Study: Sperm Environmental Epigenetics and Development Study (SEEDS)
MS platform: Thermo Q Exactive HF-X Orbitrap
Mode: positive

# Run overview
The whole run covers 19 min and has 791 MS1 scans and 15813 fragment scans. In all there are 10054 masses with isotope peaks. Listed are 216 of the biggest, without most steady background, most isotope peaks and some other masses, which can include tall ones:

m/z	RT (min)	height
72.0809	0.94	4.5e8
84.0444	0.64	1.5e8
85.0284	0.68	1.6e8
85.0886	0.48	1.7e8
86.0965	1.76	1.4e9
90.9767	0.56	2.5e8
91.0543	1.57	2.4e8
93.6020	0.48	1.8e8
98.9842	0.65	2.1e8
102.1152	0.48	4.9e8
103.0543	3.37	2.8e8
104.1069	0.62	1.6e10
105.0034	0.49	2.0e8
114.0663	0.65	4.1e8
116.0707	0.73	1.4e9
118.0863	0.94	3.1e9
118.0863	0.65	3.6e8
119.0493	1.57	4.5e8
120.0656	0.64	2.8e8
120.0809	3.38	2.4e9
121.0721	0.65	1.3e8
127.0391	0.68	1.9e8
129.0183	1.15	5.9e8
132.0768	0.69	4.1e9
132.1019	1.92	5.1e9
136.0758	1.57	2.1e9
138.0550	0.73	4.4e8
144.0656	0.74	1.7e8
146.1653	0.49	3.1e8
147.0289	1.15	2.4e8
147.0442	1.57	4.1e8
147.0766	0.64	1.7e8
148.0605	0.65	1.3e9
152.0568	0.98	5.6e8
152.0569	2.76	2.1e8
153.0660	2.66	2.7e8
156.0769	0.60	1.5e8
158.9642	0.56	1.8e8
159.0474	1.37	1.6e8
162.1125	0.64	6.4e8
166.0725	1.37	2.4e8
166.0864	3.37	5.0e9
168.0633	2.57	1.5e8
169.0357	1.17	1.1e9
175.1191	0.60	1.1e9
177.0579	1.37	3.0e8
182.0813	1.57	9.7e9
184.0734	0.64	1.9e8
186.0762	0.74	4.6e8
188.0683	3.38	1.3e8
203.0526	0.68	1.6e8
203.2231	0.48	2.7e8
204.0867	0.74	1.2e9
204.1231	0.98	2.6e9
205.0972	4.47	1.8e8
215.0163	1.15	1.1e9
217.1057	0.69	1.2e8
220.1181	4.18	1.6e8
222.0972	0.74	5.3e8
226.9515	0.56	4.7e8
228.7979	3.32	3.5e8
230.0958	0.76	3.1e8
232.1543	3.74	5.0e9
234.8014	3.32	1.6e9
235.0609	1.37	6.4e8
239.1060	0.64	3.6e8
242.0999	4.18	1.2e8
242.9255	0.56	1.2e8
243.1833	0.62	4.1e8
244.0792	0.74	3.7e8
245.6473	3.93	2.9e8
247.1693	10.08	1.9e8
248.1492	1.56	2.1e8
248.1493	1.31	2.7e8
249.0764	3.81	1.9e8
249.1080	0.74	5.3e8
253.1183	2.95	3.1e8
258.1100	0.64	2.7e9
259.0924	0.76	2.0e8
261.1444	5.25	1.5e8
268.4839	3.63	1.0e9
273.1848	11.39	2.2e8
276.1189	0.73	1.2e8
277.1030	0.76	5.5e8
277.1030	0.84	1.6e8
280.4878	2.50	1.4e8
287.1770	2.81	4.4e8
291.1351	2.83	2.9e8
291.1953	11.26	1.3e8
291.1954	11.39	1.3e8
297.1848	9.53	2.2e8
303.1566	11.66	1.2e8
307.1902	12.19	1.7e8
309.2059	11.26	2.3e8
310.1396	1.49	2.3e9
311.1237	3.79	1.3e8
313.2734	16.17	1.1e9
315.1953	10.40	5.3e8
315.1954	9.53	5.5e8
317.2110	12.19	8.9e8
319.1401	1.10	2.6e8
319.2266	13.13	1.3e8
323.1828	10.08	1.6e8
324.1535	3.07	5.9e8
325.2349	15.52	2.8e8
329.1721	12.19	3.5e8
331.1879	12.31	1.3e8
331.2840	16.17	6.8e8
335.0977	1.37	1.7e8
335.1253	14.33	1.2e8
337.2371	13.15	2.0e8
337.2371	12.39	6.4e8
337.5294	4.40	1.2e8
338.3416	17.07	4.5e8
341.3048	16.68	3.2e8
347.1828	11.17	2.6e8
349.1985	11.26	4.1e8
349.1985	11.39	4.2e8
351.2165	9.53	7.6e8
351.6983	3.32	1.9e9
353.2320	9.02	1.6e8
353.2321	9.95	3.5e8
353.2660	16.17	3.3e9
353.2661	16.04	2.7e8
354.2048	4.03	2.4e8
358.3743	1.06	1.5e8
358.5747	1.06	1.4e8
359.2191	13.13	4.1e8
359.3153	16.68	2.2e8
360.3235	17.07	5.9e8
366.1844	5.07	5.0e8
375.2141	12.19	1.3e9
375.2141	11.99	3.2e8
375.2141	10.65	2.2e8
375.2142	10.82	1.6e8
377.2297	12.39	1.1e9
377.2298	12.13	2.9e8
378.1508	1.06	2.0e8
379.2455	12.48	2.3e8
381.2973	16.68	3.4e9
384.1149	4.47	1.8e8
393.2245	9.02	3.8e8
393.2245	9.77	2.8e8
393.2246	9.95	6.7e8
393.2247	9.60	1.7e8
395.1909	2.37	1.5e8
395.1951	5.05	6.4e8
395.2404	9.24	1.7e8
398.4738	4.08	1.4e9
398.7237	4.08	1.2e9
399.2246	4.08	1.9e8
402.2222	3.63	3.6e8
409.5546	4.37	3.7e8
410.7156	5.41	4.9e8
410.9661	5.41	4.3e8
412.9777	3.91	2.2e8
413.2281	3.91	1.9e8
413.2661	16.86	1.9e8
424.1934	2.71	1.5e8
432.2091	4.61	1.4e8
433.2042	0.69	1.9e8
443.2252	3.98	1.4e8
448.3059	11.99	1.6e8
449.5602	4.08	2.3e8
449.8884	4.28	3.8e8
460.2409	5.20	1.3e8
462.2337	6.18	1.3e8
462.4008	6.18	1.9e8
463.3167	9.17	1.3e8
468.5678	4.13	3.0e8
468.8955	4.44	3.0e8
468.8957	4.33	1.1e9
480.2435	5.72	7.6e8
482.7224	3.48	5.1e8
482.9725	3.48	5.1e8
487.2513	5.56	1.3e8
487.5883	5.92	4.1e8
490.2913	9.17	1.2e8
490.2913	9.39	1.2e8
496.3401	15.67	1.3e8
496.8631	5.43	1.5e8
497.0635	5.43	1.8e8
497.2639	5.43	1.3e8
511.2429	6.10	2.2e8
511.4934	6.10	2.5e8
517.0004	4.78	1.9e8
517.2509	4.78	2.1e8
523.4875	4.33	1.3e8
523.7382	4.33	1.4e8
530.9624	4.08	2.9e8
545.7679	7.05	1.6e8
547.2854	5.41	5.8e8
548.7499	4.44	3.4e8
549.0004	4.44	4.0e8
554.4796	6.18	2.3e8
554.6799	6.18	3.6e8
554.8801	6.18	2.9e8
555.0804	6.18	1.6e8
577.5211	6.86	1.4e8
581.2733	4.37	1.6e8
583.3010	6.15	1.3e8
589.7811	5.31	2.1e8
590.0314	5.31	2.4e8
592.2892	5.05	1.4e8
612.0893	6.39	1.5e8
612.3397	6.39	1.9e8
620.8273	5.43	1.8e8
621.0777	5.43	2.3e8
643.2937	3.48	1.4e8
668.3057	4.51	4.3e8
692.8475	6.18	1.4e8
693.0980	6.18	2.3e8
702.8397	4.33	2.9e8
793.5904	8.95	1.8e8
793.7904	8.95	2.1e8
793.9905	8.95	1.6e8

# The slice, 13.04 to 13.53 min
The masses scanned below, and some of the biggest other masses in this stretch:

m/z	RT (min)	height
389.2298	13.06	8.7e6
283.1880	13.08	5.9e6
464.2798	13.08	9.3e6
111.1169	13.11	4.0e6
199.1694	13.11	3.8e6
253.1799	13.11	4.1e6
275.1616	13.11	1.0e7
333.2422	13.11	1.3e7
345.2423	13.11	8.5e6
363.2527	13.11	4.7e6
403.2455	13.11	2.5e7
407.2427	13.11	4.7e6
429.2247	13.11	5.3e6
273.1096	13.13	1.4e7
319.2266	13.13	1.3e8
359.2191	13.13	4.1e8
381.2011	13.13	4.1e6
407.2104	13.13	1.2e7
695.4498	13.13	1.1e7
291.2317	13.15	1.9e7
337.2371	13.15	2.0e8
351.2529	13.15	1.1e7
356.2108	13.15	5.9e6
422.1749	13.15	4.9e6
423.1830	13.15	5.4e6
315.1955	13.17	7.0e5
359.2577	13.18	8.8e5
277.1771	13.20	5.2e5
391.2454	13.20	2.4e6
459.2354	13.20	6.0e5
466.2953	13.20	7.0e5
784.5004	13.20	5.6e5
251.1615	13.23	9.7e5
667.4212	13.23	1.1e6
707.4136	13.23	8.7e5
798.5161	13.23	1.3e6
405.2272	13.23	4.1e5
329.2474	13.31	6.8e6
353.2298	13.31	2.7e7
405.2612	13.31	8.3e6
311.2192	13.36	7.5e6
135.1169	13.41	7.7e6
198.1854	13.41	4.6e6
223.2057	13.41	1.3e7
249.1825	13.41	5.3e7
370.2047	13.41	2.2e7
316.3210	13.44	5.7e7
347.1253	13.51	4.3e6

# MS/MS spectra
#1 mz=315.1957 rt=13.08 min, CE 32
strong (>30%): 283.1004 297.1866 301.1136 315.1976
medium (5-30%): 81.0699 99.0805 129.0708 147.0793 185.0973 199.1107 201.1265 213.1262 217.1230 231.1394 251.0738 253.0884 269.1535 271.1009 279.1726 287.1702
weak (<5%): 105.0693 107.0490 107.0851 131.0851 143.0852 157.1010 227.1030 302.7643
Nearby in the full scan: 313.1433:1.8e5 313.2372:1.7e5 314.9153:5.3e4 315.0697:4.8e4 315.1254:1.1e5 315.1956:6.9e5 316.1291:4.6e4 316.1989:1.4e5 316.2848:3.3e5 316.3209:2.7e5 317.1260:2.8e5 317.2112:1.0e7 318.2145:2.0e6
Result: Best ion formula, uncertain: C20H27O3+. Possibly formed in the source.

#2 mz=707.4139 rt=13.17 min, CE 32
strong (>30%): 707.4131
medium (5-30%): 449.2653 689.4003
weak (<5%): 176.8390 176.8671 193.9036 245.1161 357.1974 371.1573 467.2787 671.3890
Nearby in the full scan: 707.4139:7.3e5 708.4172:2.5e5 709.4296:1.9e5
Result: Ranked ion formulas (unconfirmed): C37H59N2O11+, score 0.20. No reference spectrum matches.

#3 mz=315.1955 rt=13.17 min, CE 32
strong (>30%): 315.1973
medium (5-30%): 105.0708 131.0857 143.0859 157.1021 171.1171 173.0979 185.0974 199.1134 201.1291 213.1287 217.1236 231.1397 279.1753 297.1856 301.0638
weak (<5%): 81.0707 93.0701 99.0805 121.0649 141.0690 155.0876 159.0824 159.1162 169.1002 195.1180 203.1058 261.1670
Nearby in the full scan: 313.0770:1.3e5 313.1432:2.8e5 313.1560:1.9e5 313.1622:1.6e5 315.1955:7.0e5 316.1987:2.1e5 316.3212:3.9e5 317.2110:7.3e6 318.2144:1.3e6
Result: Composition C20H27O3+; not identified further. This scan alone may not settle the call. Estimated probability 0.98.
Peak formulas, by exact mass:
  m/z 315.1973 precursor
  m/z 297.1856 C20H25O2+
  m/z 279.1753 C20H23O+
  m/z 195.1180 C15H15+
  m/z 171.1171 C13H15+
  m/z 159.1162 C12H15+
  m/z 157.1021 C12H13+
  m/z 143.0859 C11H11+
  m/z 131.0857 C10H11+
  m/z 121.0649 C8H9O+
  m/z 105.0708 C8H9+
  m/z 99.0805 C6H11O+
  m/z 93.0701 C7H9+
  m/z 81.0707 C6H9+
Structure candidates for C20H28O4 [M+H-H2O]+, most likely first:
  CCCCCC(=O)C=CC1C=CC(=O)C1CC=CCCCC(=O)O 0.41
  other 0.59

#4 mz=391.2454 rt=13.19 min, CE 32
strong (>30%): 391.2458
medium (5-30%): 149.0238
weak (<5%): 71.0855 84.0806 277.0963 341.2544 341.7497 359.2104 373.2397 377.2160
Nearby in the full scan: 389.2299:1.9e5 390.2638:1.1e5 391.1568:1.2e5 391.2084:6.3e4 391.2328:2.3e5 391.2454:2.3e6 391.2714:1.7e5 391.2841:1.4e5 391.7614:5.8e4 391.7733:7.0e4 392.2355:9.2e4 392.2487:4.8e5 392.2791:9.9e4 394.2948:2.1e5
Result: Fragments with one fitting formula: 84.0806 C5H10N+, 71.0855 C5H11+. No formula scored well. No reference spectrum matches.

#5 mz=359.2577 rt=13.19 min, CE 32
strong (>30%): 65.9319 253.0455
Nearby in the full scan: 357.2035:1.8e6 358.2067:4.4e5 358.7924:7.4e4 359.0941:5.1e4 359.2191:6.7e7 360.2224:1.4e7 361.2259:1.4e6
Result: Composition C23H35O3+; not identified further. This scan alone may not settle the call. The spectrum may be mixed.

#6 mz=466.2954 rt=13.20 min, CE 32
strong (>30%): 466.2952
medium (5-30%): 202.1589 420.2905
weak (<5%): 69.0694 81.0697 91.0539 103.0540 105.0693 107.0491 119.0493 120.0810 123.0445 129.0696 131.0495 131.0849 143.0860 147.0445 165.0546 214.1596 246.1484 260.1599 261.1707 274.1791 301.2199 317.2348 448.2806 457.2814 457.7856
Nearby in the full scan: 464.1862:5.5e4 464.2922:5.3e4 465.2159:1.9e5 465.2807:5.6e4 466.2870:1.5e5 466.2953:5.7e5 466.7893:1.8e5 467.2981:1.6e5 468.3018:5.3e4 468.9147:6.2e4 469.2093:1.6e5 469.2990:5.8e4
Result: C29H40NO4+; most likely C29H39NO4 as [M+H]+. No structure assigned. Estimated probability 0.79.
Peak formulas, by exact mass:
  m/z 466.2952 precursor
  m/z 420.2905 C28H38NO2+
  m/z 317.2348 C20H31NO2+•
  m/z 246.1484 C15H20NO2+
  m/z 214.1596 C15H20N+
  m/z 202.1589 C14H20N+
  m/z 165.0546 C9H9O3+
  m/z 147.0445 C9H7O2+
  m/z 143.0860 C11H11+
  m/z 131.0849 C10H11+
  m/z 131.0495 C9H7O+
  m/z 129.0696 C10H9+
  m/z 123.0445 C7H7O2+
  m/z 120.0810 C8H10N+
  m/z 119.0493 C8H7O+
  m/z 107.0491 C7H7O+
  m/z 105.0693 C8H9+
  m/z 103.0540 C8H7+
  m/z 91.0539 C7H7+
  m/z 81.0697 C6H9+
  m/z 69.0694 C5H9+

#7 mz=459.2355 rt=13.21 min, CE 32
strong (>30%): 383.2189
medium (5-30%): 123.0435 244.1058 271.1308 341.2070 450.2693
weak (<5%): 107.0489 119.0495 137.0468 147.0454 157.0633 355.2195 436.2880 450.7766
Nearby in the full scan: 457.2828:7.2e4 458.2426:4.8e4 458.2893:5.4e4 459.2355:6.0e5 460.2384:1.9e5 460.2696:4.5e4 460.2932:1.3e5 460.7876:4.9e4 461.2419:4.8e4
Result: Best ion formula, uncertain: C24H36NaO7+. Estimated probability 0.79.
Peak formulas, by exact mass:
  m/z 383.2189 C22H32NaO4+
  m/z 271.1308 C15H20NaO3+
  m/z 123.0435 C7H7O2+

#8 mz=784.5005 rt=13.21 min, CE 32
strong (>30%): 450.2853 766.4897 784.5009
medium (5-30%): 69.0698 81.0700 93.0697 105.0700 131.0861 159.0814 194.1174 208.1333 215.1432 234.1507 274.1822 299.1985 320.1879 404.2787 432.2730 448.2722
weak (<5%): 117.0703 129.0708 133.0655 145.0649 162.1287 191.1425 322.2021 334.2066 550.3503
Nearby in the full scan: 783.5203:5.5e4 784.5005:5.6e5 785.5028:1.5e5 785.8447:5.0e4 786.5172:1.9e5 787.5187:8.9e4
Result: Losses from the precursor: H2O to 766.4897. Fragments with one fitting formula: 131.0861 C10H11+, 105.0700 C8H9+, 93.0697 C7H9+, 81.0700 C6H9+, 69.0698 C5H9+. No formula scored well. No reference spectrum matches.

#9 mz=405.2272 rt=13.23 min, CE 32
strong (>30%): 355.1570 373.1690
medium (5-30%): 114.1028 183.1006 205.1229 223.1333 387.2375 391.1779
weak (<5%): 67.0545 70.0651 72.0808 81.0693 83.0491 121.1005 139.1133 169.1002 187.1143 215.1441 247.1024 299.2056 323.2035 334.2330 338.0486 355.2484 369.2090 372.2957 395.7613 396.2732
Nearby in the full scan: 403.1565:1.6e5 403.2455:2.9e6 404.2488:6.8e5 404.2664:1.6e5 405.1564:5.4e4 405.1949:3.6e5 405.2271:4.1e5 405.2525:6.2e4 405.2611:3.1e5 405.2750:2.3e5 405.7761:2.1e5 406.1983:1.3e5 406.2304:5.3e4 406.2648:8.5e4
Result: Best ion formula, uncertain: C23H33O6+. Another ion of the same compound would help confirm this. The spectrum may be mixed.

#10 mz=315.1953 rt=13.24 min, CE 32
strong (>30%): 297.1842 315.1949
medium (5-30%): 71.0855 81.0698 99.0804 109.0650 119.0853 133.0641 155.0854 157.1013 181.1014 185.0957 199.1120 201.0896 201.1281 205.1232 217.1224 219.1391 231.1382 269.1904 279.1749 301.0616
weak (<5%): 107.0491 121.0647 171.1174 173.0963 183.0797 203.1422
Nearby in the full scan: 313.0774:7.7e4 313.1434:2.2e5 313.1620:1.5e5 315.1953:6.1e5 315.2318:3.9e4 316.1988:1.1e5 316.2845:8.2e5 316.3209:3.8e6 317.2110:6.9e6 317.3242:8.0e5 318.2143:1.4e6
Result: Composition C20H27O3+; not identified further. Estimated probability 1.00.
Peak formulas, by exact mass:
  m/z 315.1949 precursor
  m/z 297.1842 C20H25O2+
  m/z 279.1749 C20H23O+
  m/z 269.1904 C19H25O+
  m/z 231.1382 C15H19O2+
  m/z 219.1391 C14H19O2+
  m/z 217.1224 C14H17O2+
  m/z 205.1232 C13H17O2+
  m/z 201.1281 C14H17O+
  m/z 199.1120 C14H15O+
  m/z 185.0957 C13H13O+
  m/z 183.0797 C13H11O+
  m/z 181.1014 C14H13+
  m/z 173.0963 C12H13O+
  m/z 171.1174 C13H15+
  m/z 157.1013 C12H13+
  m/z 155.0854 C12H11+
  m/z 133.0641 C9H9O+
  m/z 121.0647 C8H9O+
  m/z 119.0853 C9H11+
  m/z 109.0650 C7H9O+
  m/z 107.0491 C7H7O+
  m/z 99.0804 C6H11O+
  m/z 81.0698 C6H9+
  m/z 71.0855 C5H11+

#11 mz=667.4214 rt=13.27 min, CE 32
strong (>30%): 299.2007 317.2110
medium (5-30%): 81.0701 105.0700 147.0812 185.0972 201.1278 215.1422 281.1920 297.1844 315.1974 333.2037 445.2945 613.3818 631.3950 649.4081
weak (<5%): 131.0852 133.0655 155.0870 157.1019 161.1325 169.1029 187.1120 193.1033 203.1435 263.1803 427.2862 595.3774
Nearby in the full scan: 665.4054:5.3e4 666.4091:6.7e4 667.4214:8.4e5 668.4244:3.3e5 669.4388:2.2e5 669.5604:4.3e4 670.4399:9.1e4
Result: C34H52FN10O3+ fits the precursor's mass; [M+H]+ of C34H51FN10O3. Structure not assigned.
Peak formulas, by exact mass:
  m/z 649.4081 C34H50FN10O2+
  m/z 445.2945 C21H34FN10+
  m/z 315.1974 C18H24FN4+
  m/z 299.2007 C20H27O2+
  m/z 281.1920 C17H26FO2+
  m/z 215.1422 C8H16FN6+
  m/z 187.1120 C13H15O+
  m/z 161.1325 C12H17+
  m/z 155.0870 C9H12FO+
  m/z 131.0852 C10H11+
  m/z 105.0700 C8H9+
  m/z 81.0701 C6H9+

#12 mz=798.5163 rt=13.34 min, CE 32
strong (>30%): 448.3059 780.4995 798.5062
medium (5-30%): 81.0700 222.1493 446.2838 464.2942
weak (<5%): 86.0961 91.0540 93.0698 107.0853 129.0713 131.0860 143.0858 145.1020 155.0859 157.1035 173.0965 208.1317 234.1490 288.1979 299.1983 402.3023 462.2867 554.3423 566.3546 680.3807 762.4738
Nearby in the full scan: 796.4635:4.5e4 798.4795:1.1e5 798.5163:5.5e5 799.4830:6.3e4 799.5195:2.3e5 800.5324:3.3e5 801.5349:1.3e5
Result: Fragments with one fitting formula: 155.0859 C12H11+, 143.0858 C11H11+, 131.0860 C10H11+, 107.0853 C8H11+, 93.0698 C7H9+, 91.0540 C7H7+, 86.0961 C5H12N+, 81.0700 C6H9+. No formula scored well. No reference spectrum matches.

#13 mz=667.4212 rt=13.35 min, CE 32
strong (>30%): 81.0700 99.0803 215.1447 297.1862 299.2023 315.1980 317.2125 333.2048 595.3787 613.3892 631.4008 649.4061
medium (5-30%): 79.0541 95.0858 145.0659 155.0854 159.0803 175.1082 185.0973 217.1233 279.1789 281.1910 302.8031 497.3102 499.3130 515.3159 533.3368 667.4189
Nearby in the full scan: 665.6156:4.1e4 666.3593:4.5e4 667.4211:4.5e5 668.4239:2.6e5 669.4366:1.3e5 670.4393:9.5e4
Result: Best ion formula, uncertain: C40H59O8+. This scan alone may not settle the call. Estimated probability 0.78.
Peak formulas, by exact mass:
  m/z 667.4189 precursor
  m/z 631.4008 C40H55O6+
  m/z 613.3892 C40H53O5+
  m/z 595.3787 C40H51O4+
  m/z 497.3102 C27H45O8+
  m/z 317.2125 C20H29O3+
  m/z 297.1862 C20H25O2+
  m/z 281.1910 C20H25O+
  m/z 217.1233 C14H17O2+
  m/z 159.0803 C11H11O+
  m/z 155.0854 C12H11+
  m/z 145.0659 C10H9O+
  m/z 99.0803 C6H11O+
  m/z 95.0858 C7H11+
  m/z 81.0700 C6H9+
  m/z 79.0541 C6H7+

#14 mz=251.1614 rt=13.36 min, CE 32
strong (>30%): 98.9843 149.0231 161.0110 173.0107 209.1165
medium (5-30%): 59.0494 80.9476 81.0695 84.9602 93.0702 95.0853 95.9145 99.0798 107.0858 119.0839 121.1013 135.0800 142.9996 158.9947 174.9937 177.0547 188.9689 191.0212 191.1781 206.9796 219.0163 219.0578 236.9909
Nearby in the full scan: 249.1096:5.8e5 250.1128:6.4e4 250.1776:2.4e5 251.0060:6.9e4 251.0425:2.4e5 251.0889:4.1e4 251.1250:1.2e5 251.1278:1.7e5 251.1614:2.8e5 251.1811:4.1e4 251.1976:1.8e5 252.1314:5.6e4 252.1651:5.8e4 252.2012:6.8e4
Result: Best ion formula, uncertain: C13H24NaO3+. Another ion of the same compound would help confirm this. The spectrum may be mixed.

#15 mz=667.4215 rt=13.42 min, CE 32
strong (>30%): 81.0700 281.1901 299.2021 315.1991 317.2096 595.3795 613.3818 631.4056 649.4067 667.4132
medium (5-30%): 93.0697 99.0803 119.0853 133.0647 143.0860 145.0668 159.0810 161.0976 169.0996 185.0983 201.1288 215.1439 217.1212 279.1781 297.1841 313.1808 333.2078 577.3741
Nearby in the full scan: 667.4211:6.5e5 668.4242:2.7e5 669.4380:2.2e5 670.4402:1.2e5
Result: Best ion formula, uncertain: C40H59O8+.

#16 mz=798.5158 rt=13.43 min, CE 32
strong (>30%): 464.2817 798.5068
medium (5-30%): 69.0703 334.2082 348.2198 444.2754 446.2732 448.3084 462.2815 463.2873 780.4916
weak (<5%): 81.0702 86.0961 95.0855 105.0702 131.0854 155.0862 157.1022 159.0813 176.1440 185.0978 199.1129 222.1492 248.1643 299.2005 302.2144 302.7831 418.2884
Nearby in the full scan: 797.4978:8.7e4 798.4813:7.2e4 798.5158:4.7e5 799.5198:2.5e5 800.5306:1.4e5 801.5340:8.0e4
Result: Fragments with one fitting formula: 155.0862 C12H11+, 131.0854 C10H11+, 105.0702 C8H9+, 95.0855 C7H11+, 86.0961 C5H12N+, 81.0702 C6H9+, 69.0703 C5H9+. No formula scored well. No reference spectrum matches.

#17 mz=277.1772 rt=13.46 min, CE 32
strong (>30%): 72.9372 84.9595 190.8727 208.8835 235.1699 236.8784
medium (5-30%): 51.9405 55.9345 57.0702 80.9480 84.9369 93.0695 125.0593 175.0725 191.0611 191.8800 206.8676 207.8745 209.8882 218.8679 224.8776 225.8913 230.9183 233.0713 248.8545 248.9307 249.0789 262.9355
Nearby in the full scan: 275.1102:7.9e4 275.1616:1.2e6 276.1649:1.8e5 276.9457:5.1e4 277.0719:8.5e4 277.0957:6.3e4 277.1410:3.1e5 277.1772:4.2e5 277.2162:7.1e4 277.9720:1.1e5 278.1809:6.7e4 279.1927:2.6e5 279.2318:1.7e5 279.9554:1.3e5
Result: Fragments with one fitting formula: 93.0695 C7H9+, 57.0702 C4H9+. No formula scored well. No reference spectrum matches. The spectrum may be mixed.

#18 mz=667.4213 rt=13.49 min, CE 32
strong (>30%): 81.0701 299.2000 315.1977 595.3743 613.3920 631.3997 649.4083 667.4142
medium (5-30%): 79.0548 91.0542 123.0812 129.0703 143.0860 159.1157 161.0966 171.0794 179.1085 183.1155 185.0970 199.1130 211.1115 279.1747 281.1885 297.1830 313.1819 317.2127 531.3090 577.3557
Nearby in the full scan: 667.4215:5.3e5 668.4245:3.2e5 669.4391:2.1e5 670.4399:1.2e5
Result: Best ion formula, uncertain: C40H59O8+. Estimated probability 0.79.
Peak formulas, by exact mass:
  m/z 667.4142 precursor
  m/z 649.4083 C40H57O7+
  m/z 631.3997 C40H55O6+
  m/z 299.2000 C20H27O2+
  m/z 279.1747 C20H23O+
  m/z 211.1115 C15H15O+
  m/z 185.0970 C13H13O+
  m/z 161.0966 C11H13O+
  m/z 143.0860 C11H11+
  m/z 129.0703 C10H9+
  m/z 123.0812 C8H11O+
  m/z 91.0542 C7H7+
  m/z 81.0701 C6H9+
  m/z 79.0548 C6H7+

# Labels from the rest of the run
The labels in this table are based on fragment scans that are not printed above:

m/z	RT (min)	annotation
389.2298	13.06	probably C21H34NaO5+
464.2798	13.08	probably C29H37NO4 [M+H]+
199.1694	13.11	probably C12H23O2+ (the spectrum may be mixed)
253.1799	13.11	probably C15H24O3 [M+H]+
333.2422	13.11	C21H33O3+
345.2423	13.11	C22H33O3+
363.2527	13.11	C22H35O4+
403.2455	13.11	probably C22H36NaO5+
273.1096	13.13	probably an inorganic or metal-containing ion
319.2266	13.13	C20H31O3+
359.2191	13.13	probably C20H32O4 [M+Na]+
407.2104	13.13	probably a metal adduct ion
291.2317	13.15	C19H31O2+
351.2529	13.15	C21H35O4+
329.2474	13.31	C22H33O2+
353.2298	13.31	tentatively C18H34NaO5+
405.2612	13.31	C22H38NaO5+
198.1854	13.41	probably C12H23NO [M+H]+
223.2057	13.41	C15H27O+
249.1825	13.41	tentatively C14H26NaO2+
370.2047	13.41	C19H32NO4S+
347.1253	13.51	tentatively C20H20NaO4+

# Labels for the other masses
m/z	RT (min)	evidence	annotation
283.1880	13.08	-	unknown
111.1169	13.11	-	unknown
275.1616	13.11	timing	probably [M+Na]+ of the molecule that gives 253.1799 (C15H24O3)
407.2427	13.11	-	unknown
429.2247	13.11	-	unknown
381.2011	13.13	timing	probably [M+2Na-H]+ of the molecule that gives 359.2191 (C20H32O4)
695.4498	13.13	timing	probably [2M+Na]+ of the molecule that gives 359.2191 (C20H32O4)
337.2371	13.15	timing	probably [M+H]+ of the molecule that gives 359.2191 (C20H32O4)
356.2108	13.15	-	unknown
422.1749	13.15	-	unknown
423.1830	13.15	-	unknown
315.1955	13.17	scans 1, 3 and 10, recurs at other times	tentatively C20H27O3+ (perhaps background, or a peak's tail)
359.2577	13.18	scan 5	probably C23H35O3+ (the spectrum may be mixed)
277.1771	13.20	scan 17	unknown
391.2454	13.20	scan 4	unknown
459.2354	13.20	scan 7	tentatively C24H36NaO7+
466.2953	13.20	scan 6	probably C29H39NO4 [M+H]+
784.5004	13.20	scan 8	unknown
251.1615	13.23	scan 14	tentatively C13H24NaO3+ (the spectrum may be mixed)
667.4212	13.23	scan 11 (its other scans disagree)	probably C34H51FN10O3 [M+H]+
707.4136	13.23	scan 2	unknown
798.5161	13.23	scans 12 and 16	unknown
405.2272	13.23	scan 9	tentatively C23H33O6+ (the spectrum may be mixed)
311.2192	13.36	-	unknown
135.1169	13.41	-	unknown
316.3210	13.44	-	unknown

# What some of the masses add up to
- At 13.11 min, 2 masses probably come from one molecule, C15H24O3: 253.1799 [M+H]+ and 275.1616 [M+Na]+.
- At 13.13 min, 4 masses probably come from one molecule, C20H32O4: 359.2191 [M+Na]+, 337.2371 [M+H]+, 381.2011 [M+2Na-H]+ and 695.4498 [2M+Na]+.